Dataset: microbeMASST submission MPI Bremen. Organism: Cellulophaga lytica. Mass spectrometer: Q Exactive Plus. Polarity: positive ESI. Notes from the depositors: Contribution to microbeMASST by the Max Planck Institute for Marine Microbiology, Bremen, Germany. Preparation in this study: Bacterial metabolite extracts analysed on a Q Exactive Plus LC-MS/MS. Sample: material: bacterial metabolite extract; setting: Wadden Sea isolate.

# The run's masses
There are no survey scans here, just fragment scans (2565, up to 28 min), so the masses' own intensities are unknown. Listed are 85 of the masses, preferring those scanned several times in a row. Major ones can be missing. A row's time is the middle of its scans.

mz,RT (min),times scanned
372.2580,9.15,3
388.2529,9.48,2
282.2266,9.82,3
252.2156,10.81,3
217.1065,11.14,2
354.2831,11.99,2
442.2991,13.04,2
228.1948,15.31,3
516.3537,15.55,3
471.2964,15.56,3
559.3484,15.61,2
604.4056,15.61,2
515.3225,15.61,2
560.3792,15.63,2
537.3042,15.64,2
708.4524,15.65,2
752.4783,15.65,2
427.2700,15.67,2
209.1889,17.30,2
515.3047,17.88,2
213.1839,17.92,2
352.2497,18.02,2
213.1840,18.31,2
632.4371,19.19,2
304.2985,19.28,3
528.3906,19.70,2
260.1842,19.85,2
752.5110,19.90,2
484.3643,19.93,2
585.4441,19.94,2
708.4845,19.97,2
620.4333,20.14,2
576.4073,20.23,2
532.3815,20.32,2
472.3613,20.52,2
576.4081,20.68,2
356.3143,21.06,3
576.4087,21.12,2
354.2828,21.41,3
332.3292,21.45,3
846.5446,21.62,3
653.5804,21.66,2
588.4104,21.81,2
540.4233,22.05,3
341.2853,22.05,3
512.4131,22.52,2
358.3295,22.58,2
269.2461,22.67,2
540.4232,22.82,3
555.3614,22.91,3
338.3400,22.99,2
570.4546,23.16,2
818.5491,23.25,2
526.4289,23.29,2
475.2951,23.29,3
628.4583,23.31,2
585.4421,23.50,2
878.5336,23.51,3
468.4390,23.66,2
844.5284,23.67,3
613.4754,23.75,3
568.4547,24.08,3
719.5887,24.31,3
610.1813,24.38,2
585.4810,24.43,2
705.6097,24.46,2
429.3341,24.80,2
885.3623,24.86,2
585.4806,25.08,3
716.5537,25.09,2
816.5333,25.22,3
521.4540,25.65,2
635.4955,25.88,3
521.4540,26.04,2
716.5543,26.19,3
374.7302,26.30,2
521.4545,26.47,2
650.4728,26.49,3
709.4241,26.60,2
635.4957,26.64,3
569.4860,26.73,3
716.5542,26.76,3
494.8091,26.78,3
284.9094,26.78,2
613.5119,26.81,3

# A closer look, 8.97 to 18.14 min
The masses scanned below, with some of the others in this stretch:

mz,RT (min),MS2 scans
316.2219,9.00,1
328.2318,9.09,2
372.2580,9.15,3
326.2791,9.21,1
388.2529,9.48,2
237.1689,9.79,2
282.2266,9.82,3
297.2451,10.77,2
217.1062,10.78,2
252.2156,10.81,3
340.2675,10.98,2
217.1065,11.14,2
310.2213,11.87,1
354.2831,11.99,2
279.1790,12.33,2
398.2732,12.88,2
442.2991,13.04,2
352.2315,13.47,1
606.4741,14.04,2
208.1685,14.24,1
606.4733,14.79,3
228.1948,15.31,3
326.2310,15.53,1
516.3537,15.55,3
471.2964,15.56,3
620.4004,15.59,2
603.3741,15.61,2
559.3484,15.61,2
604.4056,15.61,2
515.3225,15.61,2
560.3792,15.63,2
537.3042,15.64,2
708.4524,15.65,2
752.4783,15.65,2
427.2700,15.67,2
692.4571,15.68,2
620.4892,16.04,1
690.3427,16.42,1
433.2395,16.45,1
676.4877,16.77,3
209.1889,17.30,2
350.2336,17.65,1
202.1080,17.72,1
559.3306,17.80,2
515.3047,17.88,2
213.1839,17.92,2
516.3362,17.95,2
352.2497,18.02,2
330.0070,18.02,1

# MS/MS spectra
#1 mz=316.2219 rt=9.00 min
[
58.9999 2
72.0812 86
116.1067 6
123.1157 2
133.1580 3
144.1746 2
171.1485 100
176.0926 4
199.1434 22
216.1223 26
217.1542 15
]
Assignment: [M+H]+ of C15H29N3O4; a weak lead is CC(C)C(N)C(=O)NC(C(=O)NC(C(=O)O)C(C)C)C(C)C or something close to it. Confidence 0.68. Class: Polypeptides.
Assigned peaks:
  72.0812 C4H10N+
  116.1067 C6H14NO+
  171.1485 C9H19N2O+
  199.1434 C10H19N2O2+
  216.1223 C10H18NO4+
  217.1542 C10H21N2O3+

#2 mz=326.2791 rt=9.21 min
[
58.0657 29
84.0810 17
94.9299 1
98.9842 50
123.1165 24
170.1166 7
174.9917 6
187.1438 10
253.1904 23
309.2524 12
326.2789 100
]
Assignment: Likely formula C18H35N3O2 ([M+H]+, ion C18H36N3O2+). Confidence 0.99.
Possible structures for C18H35N3O2 [M+H]+ (probability):
  CC1(C)CC(NC(=O)CCCCCCCC(N)=O)CC(C)(C)N1 (in silico) 0.19
  none of these 0.81
Assigned peaks:
  58.0657 C3H8N+
  84.0810 C5H10N+
  123.1165 C9H15+
  170.1166 C9H16NO2+
  187.1438 C9H19N2O2+
  253.1904 C14H25N2O2+
  309.2524 C18H33N2O2+
  326.2789 precursor

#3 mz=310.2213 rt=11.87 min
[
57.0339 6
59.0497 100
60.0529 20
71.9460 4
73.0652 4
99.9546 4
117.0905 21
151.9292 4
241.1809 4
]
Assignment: Tentative composition C14H32NO6+. Confidence 0.90.
Assigned peaks:
  57.0339 C3H5O+
  59.0497 C3H7O+
  117.0905 C6H13O2+

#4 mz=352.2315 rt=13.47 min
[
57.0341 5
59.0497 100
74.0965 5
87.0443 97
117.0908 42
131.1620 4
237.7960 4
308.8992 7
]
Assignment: Likely formula C16H30O7 ([M+NH4]+, ion C16H34NO7+). Confidence 0.78.
Assigned peaks:
  57.0341 C3H5O+
  59.0497 C3H7O+
  87.0443 C4H7O2+
  117.0908 C6H13O2+

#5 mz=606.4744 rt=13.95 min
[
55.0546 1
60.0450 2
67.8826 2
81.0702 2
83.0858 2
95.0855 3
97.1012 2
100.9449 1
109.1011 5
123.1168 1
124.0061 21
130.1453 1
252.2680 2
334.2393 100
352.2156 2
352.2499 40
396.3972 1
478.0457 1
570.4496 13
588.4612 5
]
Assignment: Likely formula C33H67NO6S ([M+H]+, ion C33H68NO6S+).

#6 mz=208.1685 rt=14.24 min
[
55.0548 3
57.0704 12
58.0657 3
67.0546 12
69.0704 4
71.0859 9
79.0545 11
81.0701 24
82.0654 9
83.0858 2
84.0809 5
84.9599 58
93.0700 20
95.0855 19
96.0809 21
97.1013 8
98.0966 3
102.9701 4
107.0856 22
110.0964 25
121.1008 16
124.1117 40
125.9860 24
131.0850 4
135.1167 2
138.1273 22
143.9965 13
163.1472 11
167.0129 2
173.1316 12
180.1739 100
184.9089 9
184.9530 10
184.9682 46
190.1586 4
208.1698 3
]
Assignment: Tentative composition C13H22NO+. Confidence 0.58.
Possible structures for C13H23NO2 [M+H-H2O]+ (probability):
  12-cyanododecanoic acid, N#CCCCCCCCCCCCC(=O)O 0.12
  none of these 0.88
Assigned peaks:
  57.0704 C4H9+
  67.0546 C5H7+
  71.0859 C5H11+
  79.0545 C6H7+
  81.0701 C6H9+
  82.0654 C5H8N+
  84.0809 C5H10N+
  93.0700 C7H9+
  95.0855 C7H11+
  96.0809 C6H10N+
  97.1013 C7H13+
  107.0856 C8H11+
  110.0964 C7H12N+
  121.1008 C9H13+
  124.1117 C8H14N+
  138.1273 C9H16N+
  163.1472 C12H19+
  173.1316 C13H17+
  180.1739 C12H22N+
  208.1698 precursor

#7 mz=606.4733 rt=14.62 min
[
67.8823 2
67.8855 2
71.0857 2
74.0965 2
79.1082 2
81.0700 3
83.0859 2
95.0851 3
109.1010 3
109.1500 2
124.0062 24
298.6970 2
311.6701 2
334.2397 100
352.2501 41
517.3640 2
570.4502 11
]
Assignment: Likely formula C33H67NO6S ([M+H]+, ion C33H68NO6S+). Confidence 0.85. Class: Fatty Acyls.
Possible structures for C33H67NO6S [M+H]+ (probability):
  CC(C)CCCCCCCCCCCC(O)C(=O)NC(CS(=O)(=O)O)C(O)CCCCCCCCCCCC(C)C (in silico) 0.07
  CCCCCCCCCCCCCCC(O)C(=O)NC(CS(=O)(=O)O)C(O)CCCCCCCCCCCCCC 0.04
  none of these 0.89
Assigned peaks:
  124.0062 C2H6NO3S+
  334.2397 C17H36NO3S+
  352.2501 C17H38NO4S+

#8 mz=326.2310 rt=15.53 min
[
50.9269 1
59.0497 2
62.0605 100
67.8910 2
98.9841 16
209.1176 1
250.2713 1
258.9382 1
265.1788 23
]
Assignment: Tentative composition C18H32NO4+. Confidence 0.57.
Assigned peaks:
  62.0605 C2H8NO+
  265.1788 C16H25O3+

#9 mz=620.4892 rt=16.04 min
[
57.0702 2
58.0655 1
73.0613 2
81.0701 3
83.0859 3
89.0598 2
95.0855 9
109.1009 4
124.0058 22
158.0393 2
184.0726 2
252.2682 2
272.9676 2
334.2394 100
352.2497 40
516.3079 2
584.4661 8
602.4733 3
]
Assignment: Composition C34H70NO6S+; not identified further.

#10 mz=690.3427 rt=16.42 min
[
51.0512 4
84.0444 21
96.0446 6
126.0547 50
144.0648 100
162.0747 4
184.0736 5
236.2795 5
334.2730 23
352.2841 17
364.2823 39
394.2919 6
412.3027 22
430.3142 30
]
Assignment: By mass alone: 144.0648 C6H10NO3+, 126.0547 C6H8NO2+, 96.0446 C5H6NO+, 84.0444 C4H6NO+. Ranked ion formulas (unconfirmed): C34H53NNaO12+ 0.28. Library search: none.

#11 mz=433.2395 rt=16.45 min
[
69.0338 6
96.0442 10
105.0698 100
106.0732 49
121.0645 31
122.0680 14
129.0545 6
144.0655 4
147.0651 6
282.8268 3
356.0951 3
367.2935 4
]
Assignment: Likely formula C24H30O6 ([M+NH4]+, ion C24H34NO6+). What was isolated is the M+1 isotope of that ion. Confidence 0.87.

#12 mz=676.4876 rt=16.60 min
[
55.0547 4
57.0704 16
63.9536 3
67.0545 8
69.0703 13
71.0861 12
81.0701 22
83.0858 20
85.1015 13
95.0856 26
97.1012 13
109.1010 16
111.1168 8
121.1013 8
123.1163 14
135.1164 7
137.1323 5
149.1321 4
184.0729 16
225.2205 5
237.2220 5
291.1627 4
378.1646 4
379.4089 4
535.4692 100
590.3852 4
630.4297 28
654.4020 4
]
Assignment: Composition C36H71NO8P+; not identified further. Confidence 1.00. Class: Glycerophospholipids.
Assigned peaks:
  55.0547 C4H7+
  57.0704 C4H9+
  67.0545 C5H7+
  69.0703 C5H9+
  71.0861 C5H11+
  81.0701 C6H9+
  83.0858 C6H11+
  85.1015 C6H13+
  95.0856 C7H11+
  97.1012 C7H13+
  109.1010 C8H13+
  111.1168 C8H15+
  121.1013 C9H13+
  123.1163 C9H15+
  135.1164 C10H15+
  137.1323 C10H17+
  184.0729 C5H15NO4P+
  225.2205 C15H29O+

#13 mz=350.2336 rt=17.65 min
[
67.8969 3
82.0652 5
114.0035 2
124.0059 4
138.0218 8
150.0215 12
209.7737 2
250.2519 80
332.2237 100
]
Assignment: Likely formula C17H35NO4S ([M+H]+, ion C17H36NO4S+).

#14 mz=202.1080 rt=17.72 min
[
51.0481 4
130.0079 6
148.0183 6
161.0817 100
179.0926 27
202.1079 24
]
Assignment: Tentative composition C10H12N5+. Confidence 0.71.
Assigned peaks:
  161.0817 C8H9N4+
  202.1079 precursor

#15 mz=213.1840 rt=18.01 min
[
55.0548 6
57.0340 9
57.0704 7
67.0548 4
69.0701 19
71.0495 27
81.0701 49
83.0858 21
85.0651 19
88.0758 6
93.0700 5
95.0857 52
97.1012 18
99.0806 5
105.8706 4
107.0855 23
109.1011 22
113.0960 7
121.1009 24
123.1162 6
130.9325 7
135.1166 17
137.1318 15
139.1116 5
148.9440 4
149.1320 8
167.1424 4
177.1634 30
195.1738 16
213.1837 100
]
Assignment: Likely formula C13H24O2 ([M+H]+, ion C13H25O2+). Confidence 0.91.
Assigned peaks:
  55.0548 C4H7+
  57.0340 C3H5O+
  57.0704 C4H9+
  67.0548 C5H7+
  69.0701 C5H9+
  71.0495 C4H7O+
  81.0701 C6H9+
  83.0858 C6H11+
  85.0651 C5H9O+
  93.0700 C7H9+
  95.0857 C7H11+
  97.1012 C7H13+
  99.0806 C6H11O+
  107.0855 C8H11+
  109.1011 C8H13+
  113.0960 C7H13O+
  123.1162 C9H15+
  135.1166 C10H15+
  137.1318 C10H17+
  139.1116 C9H15O+
  149.1320 C11H17+
  167.1424 C11H19O+
  177.1634 C13H21+
  195.1738 C13H23O+
  213.1837 precursor

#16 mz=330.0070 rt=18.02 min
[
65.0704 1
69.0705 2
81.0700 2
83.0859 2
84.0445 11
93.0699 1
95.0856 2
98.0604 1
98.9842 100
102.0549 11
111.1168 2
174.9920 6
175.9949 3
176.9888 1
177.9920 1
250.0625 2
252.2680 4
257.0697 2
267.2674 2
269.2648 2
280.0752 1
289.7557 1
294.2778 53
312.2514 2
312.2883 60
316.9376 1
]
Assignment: By mass alone: 102.0549 C4H8NO2+, 84.0445 C4H6NO+. No formula scored well. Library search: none.

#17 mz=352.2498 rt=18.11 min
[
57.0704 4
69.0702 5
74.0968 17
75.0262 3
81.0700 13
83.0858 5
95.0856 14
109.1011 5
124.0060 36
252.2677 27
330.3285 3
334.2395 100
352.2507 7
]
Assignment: Composition C17H38NO4S+; not identified further. Confidence 1.00. Class: Organic sulfonic acids and derivatives.
Assigned peaks:
  69.0702 C5H9+
  74.0968 C4H12N+
  81.0700 C6H9+
  83.0858 C6H11+
  95.0856 C7H11+
  109.1011 C8H13+
  124.0060 C2H6NO3S+
  252.2677 C17H34N+
  334.2395 C17H36NO3S+
  352.2507 precursor

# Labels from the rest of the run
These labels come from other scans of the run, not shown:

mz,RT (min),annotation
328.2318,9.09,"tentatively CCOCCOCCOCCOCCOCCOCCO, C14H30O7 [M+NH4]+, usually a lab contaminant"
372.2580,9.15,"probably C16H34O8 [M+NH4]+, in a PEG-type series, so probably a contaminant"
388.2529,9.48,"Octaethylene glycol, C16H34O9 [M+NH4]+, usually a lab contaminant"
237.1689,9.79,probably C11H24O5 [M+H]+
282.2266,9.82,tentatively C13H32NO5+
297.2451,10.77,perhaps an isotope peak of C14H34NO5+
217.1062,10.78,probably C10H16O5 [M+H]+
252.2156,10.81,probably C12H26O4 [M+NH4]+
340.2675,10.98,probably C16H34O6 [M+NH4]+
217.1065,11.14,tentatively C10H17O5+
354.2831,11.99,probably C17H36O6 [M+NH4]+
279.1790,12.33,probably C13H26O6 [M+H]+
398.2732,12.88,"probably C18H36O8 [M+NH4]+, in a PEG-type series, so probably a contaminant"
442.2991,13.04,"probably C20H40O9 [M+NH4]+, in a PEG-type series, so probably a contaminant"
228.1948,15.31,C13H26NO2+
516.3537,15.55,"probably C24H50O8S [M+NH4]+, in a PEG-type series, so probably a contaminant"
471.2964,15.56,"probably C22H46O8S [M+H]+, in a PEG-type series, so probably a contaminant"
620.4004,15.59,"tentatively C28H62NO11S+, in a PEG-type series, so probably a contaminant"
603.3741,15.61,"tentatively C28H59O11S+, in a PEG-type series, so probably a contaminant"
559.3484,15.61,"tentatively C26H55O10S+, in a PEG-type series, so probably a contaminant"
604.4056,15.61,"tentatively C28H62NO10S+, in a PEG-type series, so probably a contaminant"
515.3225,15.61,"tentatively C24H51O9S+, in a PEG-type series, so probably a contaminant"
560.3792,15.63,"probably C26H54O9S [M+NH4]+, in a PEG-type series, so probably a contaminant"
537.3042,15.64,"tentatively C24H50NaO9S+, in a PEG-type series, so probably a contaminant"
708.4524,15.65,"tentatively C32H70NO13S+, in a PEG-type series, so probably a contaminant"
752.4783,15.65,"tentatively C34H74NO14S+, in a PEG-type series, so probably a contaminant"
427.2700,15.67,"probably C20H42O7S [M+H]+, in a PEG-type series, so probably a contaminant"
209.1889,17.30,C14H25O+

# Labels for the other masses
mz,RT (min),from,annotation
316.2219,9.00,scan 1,"tentatively CC(C)C(N)C(=O)NC(C(=O)NC(C(=O)O)C(C)C)C(C)C or an isomer, C15H29N3O4 [M+H]+"
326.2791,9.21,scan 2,probably C18H35N3O2 [M+H]+
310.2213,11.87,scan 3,tentatively C14H32NO6+
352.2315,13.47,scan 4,probably C16H30O7 [M+NH4]+
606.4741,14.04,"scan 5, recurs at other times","probably C33H67NO6S [M+H]+ (perhaps background, or a peak's tail)"
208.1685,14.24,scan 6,tentatively C13H22NO+
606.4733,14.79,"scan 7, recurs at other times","probably C33H67NO6S [M+H]+ (perhaps background, or a peak's tail)"
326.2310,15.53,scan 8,tentatively C18H32NO4+
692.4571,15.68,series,"likely a PEG-type polymer or detergent, one of a series 44.026 Da apart in neutral mass"
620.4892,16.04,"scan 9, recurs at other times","probably C34H70NO6S+ (perhaps background, or a peak's tail)"
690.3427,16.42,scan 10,not assigned
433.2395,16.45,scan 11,perhaps an isotope peak of C24H34NO6+
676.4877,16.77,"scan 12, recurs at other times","C36H71NO8P+ (perhaps background, or a peak's tail)"
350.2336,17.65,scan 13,probably C17H35NO4S [M+H]+
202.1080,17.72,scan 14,tentatively C10H12N5+
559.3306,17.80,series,"likely a PEG-type polymer or detergent, one of a series 44.026 Da apart in neutral mass"
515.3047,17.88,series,"likely a PEG-type polymer or detergent, one of a series 44.026 Da apart in neutral mass"
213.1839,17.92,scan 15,probably C13H24O2 [M+H]+
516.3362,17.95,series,"likely a PEG-type polymer or detergent, one of a series 44.026 Da apart in neutral mass"
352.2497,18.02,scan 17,C17H38NO4S+
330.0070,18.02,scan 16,not assigned